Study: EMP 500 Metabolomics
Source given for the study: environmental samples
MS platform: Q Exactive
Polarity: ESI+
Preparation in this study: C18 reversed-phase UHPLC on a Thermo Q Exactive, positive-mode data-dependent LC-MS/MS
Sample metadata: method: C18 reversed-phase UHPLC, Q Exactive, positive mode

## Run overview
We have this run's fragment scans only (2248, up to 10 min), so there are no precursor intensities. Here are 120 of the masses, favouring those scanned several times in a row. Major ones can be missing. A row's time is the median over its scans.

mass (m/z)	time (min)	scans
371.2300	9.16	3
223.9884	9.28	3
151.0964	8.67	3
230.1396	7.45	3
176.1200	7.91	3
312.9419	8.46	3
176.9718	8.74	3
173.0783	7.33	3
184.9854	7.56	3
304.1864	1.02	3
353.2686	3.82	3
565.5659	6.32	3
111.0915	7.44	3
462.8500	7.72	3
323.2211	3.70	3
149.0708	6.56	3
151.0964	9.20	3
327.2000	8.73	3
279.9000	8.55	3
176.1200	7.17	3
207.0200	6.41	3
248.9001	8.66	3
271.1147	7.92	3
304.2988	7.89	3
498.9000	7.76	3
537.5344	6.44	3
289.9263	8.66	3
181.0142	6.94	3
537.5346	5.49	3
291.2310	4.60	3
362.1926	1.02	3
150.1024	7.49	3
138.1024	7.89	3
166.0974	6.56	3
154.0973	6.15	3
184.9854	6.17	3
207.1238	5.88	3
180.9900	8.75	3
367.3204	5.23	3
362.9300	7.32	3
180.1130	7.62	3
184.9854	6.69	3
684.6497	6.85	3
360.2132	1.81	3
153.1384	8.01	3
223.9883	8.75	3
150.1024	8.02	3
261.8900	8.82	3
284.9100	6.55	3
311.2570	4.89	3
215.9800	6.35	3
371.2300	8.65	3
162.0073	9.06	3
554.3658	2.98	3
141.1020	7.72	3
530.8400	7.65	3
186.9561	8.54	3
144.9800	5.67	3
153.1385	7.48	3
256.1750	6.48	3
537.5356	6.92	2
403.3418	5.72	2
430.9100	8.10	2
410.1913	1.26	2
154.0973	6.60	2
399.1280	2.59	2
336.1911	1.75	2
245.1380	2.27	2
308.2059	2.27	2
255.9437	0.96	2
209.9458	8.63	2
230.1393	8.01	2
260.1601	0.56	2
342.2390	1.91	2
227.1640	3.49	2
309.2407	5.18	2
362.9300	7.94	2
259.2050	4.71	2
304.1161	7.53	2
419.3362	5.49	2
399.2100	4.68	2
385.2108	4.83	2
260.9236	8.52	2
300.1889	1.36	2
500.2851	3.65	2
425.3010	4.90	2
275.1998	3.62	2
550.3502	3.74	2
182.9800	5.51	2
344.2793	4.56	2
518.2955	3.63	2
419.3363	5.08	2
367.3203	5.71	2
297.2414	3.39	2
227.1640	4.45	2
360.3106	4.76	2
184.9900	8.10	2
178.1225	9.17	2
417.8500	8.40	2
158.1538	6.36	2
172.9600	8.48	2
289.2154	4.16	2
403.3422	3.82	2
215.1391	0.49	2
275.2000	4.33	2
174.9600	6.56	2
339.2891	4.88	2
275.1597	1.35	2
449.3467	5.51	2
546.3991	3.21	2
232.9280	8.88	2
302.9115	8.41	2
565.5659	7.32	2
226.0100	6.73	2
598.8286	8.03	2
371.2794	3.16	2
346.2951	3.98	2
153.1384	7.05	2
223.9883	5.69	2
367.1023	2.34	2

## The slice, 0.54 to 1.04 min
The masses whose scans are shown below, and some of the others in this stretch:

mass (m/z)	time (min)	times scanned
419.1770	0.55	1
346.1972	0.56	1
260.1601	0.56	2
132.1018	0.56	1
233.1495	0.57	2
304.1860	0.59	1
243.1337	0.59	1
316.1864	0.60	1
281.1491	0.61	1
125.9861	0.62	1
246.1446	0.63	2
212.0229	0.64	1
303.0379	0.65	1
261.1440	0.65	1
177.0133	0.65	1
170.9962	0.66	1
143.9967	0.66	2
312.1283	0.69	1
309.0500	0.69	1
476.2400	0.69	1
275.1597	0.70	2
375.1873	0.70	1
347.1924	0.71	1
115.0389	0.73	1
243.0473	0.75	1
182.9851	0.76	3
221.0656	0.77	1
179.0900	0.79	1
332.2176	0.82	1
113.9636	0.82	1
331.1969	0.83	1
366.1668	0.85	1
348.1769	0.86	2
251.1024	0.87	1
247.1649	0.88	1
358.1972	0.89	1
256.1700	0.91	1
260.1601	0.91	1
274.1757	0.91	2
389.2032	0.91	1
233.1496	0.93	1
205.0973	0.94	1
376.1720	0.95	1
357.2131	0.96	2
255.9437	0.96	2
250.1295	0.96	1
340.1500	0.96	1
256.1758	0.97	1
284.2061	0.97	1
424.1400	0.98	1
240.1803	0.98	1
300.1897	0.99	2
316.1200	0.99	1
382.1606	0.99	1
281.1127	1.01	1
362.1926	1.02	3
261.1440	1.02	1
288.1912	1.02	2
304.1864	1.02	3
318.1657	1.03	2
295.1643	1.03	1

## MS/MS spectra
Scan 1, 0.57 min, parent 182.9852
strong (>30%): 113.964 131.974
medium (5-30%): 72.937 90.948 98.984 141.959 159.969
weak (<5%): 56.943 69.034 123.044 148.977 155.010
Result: Reads as inorganic or metal-containing ion. Estimated probability 0.80.

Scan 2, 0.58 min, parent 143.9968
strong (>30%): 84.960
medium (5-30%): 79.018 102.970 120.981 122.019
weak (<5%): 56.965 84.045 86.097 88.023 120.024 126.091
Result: Reads as inorganic or metal-containing ion. Estimated probability 0.80.

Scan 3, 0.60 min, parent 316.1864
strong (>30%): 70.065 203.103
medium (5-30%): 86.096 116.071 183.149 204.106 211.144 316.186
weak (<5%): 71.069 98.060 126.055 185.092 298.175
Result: [M+H]+ of C14H25N3O5; a weak lead is Leu-Pro-Ser, CC(C)CC(N)C(=O)N1CCCC1C(=O)NC(CO)C(=O)O or something close to it. Estimated probability 0.52. Class: Polypeptides.
Peak assignments: 70.065 C4H8N+; 86.096 C5H12N+; 116.071 C5H10NO2+; 183.149 C10H19N2O+; 203.103 C8H15N2O4+; 211.144 C11H19N2O2+; 316.186 C14H26N3O5+ precursor

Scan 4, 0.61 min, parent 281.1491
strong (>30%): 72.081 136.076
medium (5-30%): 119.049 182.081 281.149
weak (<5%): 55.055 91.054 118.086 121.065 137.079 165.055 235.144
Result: [M+H]+ of C14H20N2O4; a weak lead is Val-Tyr, CC(C)C(N)C(=O)NC(Cc1ccc(O)cc1)C(=O)O or something close to it. Estimated probability 0.69. Class: Carboxylic acids and derivatives.
Peak assignments: 55.055 C4H7+; 72.081 C4H10N+; 119.049 C8H7O+; 136.076 C8H10NO+; 165.055 C9H9O3+; 182.081 C9H12NO3+ (loss of C5H9NO); 281.149 C14H21N2O4+ precursor
Ranked candidates for C14H20N2O4 [M+H]+: Val-Tyr, CC(C)C(N)C(=O)NC(Cc1ccc(O)cc1)C(=O)O, p=0.22; Tyrosyl-Valine, CC(C)C(NC(=O)C(N)Cc1ccc(O)cc1)C(=O)O, p=0.05; other, p=0.73

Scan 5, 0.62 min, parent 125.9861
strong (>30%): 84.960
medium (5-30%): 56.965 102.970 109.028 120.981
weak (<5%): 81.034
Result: Reads as calcium adduct ion (CaC3H4NO2+). Estimated probability 0.65.

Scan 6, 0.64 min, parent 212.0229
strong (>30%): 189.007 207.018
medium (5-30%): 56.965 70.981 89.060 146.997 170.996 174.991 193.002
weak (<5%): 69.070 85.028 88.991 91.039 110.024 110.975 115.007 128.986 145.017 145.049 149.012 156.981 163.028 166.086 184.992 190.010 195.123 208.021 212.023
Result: Reads as metal adduct ion. Estimated probability 0.71.

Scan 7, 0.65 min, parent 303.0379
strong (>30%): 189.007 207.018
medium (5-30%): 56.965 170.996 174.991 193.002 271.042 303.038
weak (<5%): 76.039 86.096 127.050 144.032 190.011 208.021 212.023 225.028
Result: Reads as metal adduct ion. Estimated probability 0.81.

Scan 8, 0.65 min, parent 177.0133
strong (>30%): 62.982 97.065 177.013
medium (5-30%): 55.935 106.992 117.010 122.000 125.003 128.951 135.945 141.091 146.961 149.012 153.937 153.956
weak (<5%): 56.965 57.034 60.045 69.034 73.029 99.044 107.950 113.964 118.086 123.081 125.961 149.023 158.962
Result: Reads as inorganic or metal-containing ion. A better scan would help confirm this. Estimated probability 0.78.

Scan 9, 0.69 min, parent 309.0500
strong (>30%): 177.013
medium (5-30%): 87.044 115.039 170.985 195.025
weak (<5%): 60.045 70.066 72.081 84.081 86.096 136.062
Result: By mass alone: 115.039 C5H7O3+, 87.044 C4H7O2+. No confident formula. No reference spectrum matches.

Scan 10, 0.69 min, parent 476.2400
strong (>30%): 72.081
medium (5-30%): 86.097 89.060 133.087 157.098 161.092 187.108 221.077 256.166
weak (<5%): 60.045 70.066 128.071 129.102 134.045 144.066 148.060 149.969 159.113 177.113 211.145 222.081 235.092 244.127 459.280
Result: By mass alone: 133.087 C6H13O3+, 89.060 C4H9O2+, 86.097 C5H12N+, 72.081 C4H10N+. No confident formula. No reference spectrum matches.

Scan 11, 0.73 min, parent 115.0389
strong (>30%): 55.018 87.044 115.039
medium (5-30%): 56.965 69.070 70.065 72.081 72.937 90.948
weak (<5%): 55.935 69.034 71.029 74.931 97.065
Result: Precursor loses CO to 87.044, C2H4O2 to 55.018. By mass alone: 87.044 C4H7O2+, 55.018 C3H3O+. No confident formula. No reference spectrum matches.

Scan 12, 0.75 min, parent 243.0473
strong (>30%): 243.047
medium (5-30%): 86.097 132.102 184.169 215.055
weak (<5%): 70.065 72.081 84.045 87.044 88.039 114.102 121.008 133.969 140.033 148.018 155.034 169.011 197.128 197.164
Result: By mass alone: 140.033 C6H6NO3+, 88.039 C3H6NO2+, 87.044 C4H7O2+, 84.045 C4H6NO+. No confident formula. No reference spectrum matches.

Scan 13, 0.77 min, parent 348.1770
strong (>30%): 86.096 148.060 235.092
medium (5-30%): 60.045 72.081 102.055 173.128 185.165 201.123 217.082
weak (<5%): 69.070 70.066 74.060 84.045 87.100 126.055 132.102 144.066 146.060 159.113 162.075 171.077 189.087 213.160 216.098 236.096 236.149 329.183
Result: Likely formula C14H25N3O7 ([M+H]+, ion C14H26N3O7+). Estimated probability 0.99. Class: Polypeptides.
Peak assignments: 60.045 C2H6NO+; 72.081 C4H10N+; 86.096 C5H12N+; 102.055 C4H8NO2+; 132.102 C6H14NO2+; 148.060 C5H10NO4+; 159.113 C7H15N2O2+; 162.075 C6H12NO4+; 173.128 C8H17N2O2+; 185.165 C10H21N2O+; 201.123 C9H17N2O3+; 217.082 C8H13N2O5+; 235.092 C8H15N2O6+
Ranked candidates for C14H25N3O7 [M+H]+: Ile-Ser-Glu, CCC(C)C(N)C(=O)NC(CO)C(=O)NC(CCC(=O)O)C(=O)O, p=0.10; Leu-Ser-Glu, CC(C)CC(N)C(=O)NC(CO)C(=O)NC(CCC(=O)O)C(=O)O, p=0.06; other, p=0.84

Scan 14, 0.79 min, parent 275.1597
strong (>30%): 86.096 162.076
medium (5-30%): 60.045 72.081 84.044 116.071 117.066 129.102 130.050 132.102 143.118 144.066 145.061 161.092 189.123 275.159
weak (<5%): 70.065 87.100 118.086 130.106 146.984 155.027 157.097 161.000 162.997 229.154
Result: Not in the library, but it fragments like Leu-Glu (CC(C)CC(N)C(=O)NC(CCC(=O)O)C(=O)O) offset by +14.0157 = +CH2. That gives C12H22N2O5 ([M+H]+). The scaffold is a hypothesis.
Peak assignments: 60.045 C2H6NO+; 70.065 C4H8N+; 72.081 C4H10N+; 84.044 C4H6NO+; 86.096 C5H12N+; 116.071 C5H10NO2+; 118.086 C5H12NO2+; 129.102 C6H13N2O+; 130.050 C5H8NO3+; 132.102 C6H14NO2+; 143.118 C7H15N2O+; 144.066 C6H10NO3+; 145.061 C5H9N2O3+; 161.092 C6H13N2O3+; 162.076 C6H12NO4+; 229.154 C11H21N2O3+ (loss of CH2O2); 275.159 C12H23N2O5+ precursor

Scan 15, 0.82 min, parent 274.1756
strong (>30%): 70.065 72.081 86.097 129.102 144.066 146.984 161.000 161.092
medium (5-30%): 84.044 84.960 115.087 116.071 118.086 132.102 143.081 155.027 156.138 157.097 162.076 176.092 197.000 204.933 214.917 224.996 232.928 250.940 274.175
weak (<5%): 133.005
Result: Likely formula C12H23N3O4 ([M+H]+, ion C12H24N3O4+). Estimated probability 0.93.
Peak assignments: 70.065 C4H8N+; 72.081 C4H10N+; 84.044 C4H6NO+; 86.097 C5H12N+; 115.087 C5H11N2O+; 116.071 C5H10NO2+; 118.086 C5H12NO2+; 129.102 C6H13N2O+; 132.102 C6H14NO2+; 143.081 C6H11N2O2+; 144.066 C6H10NO3+; 156.138 C9H18NO+; 157.097 C7H13N2O2+; 161.092 C6H13N2O3+; 162.076 C6H12NO4+; 176.092 C7H14NO4+ (loss of C5H10N2); 274.175 C12H24N3O4+ precursor
Ranked candidates for C12H23N3O4 [M+H]+: Ile-Ala-Ala, CCC(C)C(N)C(=O)NC(C)C(=O)NC(C)C(=O)O, p=0.06; Ala-Ala-Ile, CCC(C)C(NC(=O)C(C)NC(=O)C(C)N)C(=O)O, p=0.04; other, p=0.90

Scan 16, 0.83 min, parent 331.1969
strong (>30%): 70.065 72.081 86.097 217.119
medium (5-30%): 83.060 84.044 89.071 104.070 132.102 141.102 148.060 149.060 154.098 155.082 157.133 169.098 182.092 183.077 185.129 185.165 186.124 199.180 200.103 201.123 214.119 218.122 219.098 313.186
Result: Likely formula C14H26N4O5 ([M+H]+, ion C14H27N4O5+). Estimated probability 0.90.
Peak assignments: 70.065 C4H8N+; 72.081 C4H10N+; 83.060 C4H7N2+; 84.044 C4H6NO+; 86.097 C5H12N+; 89.071 C3H9N2O+; 104.070 C4H10NO2+; 132.102 C6H14NO2+; 141.102 C7H13N2O+; 148.060 C5H10NO4+; 149.060 C9H9O2+; 154.098 C7H12N3O+; 155.082 C7H11N2O2+; 157.133 C8H17N2O+; 169.098 C8H13N2O2+; 182.092 C8H12N3O2+; 183.077 C8H11N2O3+; 185.129 C9H17N2O2+; 185.165 C10H21N2O+; 186.124 C8H16N3O2+; 199.180 C11H23N2O+; 200.103 C8H14N3O3+; 201.123 C9H17N2O3+; 214.119 C9H16N3O3+; 217.119 C9H17N2O4+; 219.098 C8H15N2O5+; 313.186 C14H25N4O4+ (loss of H2O)
Ranked candidates for C14H26N4O5 [M+H]+: Gln-Ala-Ile, CCC(C)C(NC(=O)C(C)NC(=O)C(N)CCC(N)=O)C(=O)O, p=0.06; Gln-Ala-Leu, CC(C)CC(NC(=O)C(C)NC(=O)C(N)CCC(N)=O)C(=O)O, p=0.05; other, p=0.89

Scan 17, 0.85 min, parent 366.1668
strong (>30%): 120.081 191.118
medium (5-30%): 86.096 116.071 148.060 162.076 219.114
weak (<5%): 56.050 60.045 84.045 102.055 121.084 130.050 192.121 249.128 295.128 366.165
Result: [M+H]+ of C17H23N3O6; a weak lead is Ala-Phe-Glu, CC(N)C(=O)NC(Cc1ccccc1)C(=O)NC(CCC(=O)O)C(=O)O or something close to it. Estimated probability 0.51.
Peak assignments: 60.045 C2H6NO+; 86.096 C5H12N+; 102.055 C4H8NO2+; 116.071 C5H10NO2+; 120.081 C8H10N+; 130.050 C5H8NO3+; 148.060 C5H10NO4+; 162.076 C6H12NO4+; 191.118 C11H15N2O+; 295.128 C14H19N2O5+ (loss of C3H5NO); 366.165 C17H24N3O6+ precursor
Ranked candidates for C17H23N3O6 [M+H]+: Ala-Phe-Glu, CC(N)C(=O)NC(Cc1ccccc1)C(=O)NC(CCC(=O)O)C(=O)O, p=0.07; Phe-Ala-Glu, CC(NC(=O)C(N)Cc1ccccc1)C(=O)NC(CCC(=O)O)C(=O)O, p=0.07; other, p=0.86

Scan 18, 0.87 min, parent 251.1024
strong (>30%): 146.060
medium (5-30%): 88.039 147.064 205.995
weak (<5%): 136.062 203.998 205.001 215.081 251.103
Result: Likely formula C12H14N2O4 ([M+H]+, ion C12H15N2O4+). Estimated probability 0.77.
Peak assignments: 88.039 C3H6NO2+; 146.060 C9H8NO+; 251.103 C12H15N2O4+ precursor
Ranked candidates for C12H14N2O4 [M+H]+: COC(=O)C(N)CC1(O)C(=O)Nc2ccccc21 (in silico), p=0.10; other, p=0.90

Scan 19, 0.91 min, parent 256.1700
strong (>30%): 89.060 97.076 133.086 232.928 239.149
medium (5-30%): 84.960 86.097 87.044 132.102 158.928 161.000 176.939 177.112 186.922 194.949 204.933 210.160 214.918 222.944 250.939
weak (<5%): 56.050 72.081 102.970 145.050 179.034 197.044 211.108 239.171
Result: By mass alone: 86.097 C5H12N+. No confident formula. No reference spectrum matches.

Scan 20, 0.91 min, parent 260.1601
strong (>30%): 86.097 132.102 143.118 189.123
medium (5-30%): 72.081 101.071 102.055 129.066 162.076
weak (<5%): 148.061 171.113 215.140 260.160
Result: Level 3: related to the [M+H]+ ion of Gly-Ile, CCC(C)C(NC(=O)CN)C(=O)O, with +C3H5NO (+71.0371 Da). Ion C11H22N3O4+, neutral C11H21N3O4. The formula is firmer than the structure.
Peak assignments: 72.081 C4H10N+; 86.097 C5H12N+; 102.055 C4H8NO2+; 132.102 C6H14NO2+; 143.118 C7H15N2O+; 171.113 C8H15N2O2+ (loss of C3H7NO2); 189.123 C8H17N2O3+ (loss of C3H5NO); 215.140 C10H19N2O3+ (loss of CH3NO); 260.160 C11H22N3O4+ precursor

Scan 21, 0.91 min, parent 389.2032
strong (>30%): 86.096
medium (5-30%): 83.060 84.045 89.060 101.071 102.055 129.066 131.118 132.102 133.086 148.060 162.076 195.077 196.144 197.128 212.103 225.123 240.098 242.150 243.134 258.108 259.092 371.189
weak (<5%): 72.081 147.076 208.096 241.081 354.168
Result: Likely formula C16H28N4O7 ([M+H]+, ion C16H29N4O7+). Estimated probability 0.95.
Peak assignments: 72.081 C4H10N+; 83.060 C4H7N2+; 84.045 C4H6NO+; 86.096 C5H12N+; 89.060 C4H9O2+; 101.071 C4H9N2O+; 102.055 C4H8NO2+; 129.066 C5H9N2O2+; 131.118 C6H15N2O+; 132.102 C6H14NO2+; 133.086 C6H13O3+; 148.060 C5H10NO4+; 162.076 C6H12NO4+; 195.077 C9H11N2O3+; 196.144 C10H18N3O+; 197.128 C10H17N2O2+; 212.103 C9H14N3O3+; 225.123 C11H17N2O3+; 240.098 C10H14N3O4+; 241.081 C10H13N2O5+; 242.150 C11H20N3O3+; 243.134 C11H19N2O4+; 258.108 C10H16N3O5+; 259.092 C10H15N2O6+

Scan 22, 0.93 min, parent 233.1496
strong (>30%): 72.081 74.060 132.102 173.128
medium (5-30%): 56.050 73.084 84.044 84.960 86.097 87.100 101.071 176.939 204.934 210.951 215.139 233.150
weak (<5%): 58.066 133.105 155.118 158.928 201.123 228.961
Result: Likely formula C10H20N2O4 ([M+H]+, ion C10H21N2O4+). Estimated probability 0.99. Class: Carboxylic acids and derivatives.
Peak assignments: 56.050 C3H6N+; 58.066 C3H8N+; 72.081 C4H10N+; 74.060 C3H8NO+; 84.044 C4H6NO+; 86.097 C5H12N+; 101.071 C4H9N2O+; 132.102 C6H14NO2+; 155.118 C8H15N2O+ (loss of C2H6O3); 173.128 C8H17N2O2+ (loss of C2H4O2); 215.139 C10H19N2O3+ (loss of H2O); 233.150 C10H21N2O4+ precursor
Ranked candidates for C10H20N2O4 [M+H]+: COC(=O)C(NC(=O)C(N)C(C)O)C(C)C (in silico), p=0.23; other, p=0.77

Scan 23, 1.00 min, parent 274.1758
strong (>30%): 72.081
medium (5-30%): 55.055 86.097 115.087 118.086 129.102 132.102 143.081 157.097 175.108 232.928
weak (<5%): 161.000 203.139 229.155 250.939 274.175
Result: Likely formula C12H23N3O4 ([M+H]+, ion C12H24N3O4+). Estimated probability 1.00.
Peak assignments: 55.055 C4H7+; 72.081 C4H10N+; 86.097 C5H12N+; 115.087 C5H11N2O+; 118.086 C5H12NO2+; 129.102 C6H13N2O+; 132.102 C6H14NO2+; 143.081 C6H11N2O2+; 157.097 C7H13N2O2+; 175.108 C7H15N2O3+ (loss of C5H9NO); 203.139 C9H19N2O3+ (loss of C3H5NO); 274.175 C12H24N3O4+ precursor
Ranked candidates for C12H23N3O4 [M+H]+: Val-Gly-Val, CC(C)C(N)C(=O)NCC(=O)NC(C(=O)O)C(C)C, p=0.39; Gly-Val-Val, CC(C)C(NC(=O)C(NC(=O)CN)C(C)C)C(=O)O, p=0.04; other, p=0.57

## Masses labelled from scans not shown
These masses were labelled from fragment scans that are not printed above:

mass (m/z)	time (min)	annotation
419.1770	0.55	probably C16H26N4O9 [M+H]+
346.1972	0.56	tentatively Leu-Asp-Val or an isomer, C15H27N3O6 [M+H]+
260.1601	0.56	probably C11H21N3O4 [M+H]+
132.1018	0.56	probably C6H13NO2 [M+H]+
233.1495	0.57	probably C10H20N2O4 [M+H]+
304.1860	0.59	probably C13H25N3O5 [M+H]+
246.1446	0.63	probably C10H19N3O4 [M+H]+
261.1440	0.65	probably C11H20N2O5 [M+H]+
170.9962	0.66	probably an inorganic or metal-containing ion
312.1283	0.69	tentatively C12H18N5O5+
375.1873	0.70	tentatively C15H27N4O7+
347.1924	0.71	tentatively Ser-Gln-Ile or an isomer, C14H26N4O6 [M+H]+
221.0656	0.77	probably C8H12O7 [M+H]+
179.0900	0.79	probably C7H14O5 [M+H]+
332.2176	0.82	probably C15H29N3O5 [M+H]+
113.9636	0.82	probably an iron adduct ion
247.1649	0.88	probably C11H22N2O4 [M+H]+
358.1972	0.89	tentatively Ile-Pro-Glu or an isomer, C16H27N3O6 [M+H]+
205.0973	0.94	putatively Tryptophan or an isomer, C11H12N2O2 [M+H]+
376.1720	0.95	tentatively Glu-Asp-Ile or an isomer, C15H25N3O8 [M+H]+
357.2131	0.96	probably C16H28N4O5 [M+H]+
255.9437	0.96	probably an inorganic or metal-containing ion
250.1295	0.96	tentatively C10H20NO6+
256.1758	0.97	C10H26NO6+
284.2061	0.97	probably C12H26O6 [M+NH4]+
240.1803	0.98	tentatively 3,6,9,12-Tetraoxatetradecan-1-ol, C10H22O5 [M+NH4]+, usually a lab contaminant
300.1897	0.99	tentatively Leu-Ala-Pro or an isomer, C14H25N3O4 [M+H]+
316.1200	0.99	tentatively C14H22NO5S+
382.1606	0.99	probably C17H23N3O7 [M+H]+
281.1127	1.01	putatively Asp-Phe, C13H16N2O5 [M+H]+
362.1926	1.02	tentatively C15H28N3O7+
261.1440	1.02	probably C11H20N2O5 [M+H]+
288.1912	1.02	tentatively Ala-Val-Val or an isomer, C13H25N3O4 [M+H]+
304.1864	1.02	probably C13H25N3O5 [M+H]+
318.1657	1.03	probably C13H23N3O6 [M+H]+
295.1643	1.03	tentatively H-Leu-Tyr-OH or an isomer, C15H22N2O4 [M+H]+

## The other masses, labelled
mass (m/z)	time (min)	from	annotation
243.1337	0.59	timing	probably [M+H-NH3]+ of the molecule that gives 260.1601 (C11H21N3O4)
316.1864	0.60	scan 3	tentatively Leu-Pro-Ser or an isomer, C14H25N3O5 [M+H]+
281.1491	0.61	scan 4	tentatively Val-Tyr or an isomer, C14H20N2O4 [M+H]+
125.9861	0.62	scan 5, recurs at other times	probably a calcium adduct ion (perhaps background, or a peak's tail)
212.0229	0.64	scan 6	probably a metal adduct ion
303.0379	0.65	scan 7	probably a metal adduct ion
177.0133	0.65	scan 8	probably an inorganic or metal-containing ion
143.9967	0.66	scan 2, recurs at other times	probably an inorganic or metal-containing ion (perhaps background, or a peak's tail)
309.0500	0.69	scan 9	unassigned
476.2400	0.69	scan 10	unassigned
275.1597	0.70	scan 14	probably C12H22N2O5 [M+H]+
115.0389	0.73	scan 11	unassigned
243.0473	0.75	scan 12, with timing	probably [M+Na]+ of the molecule that gives 221.0656 (C8H12O7)
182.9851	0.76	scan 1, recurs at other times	probably an inorganic or metal-containing ion (perhaps background, or a peak's tail)
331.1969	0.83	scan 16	probably C14H26N4O5 [M+H]+
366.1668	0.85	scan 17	tentatively Ala-Phe-Glu or an isomer, C17H23N3O6 [M+H]+
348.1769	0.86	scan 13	probably C14H25N3O7 [M+H]+
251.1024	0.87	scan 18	probably C12H14N2O4 [M+H]+
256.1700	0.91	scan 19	unassigned
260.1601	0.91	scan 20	probably C11H21N3O4 [M+H]+
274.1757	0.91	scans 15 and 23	probably C12H23N3O4 [M+H]+
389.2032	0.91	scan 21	probably C16H28N4O7 [M+H]+
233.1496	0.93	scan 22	probably C10H20N2O4 [M+H]+
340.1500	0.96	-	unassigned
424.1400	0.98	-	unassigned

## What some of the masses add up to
- At 0.56 min, 2 masses probably come from one molecule, C11H21N3O4: 260.1601 [M+H]+ and 243.1337 [M+H-NH3]+.
- At 0.77 min, 2 masses probably come from one molecule, C8H12O7: 221.0656 [M+H]+ and 243.0473 [M+Na]+.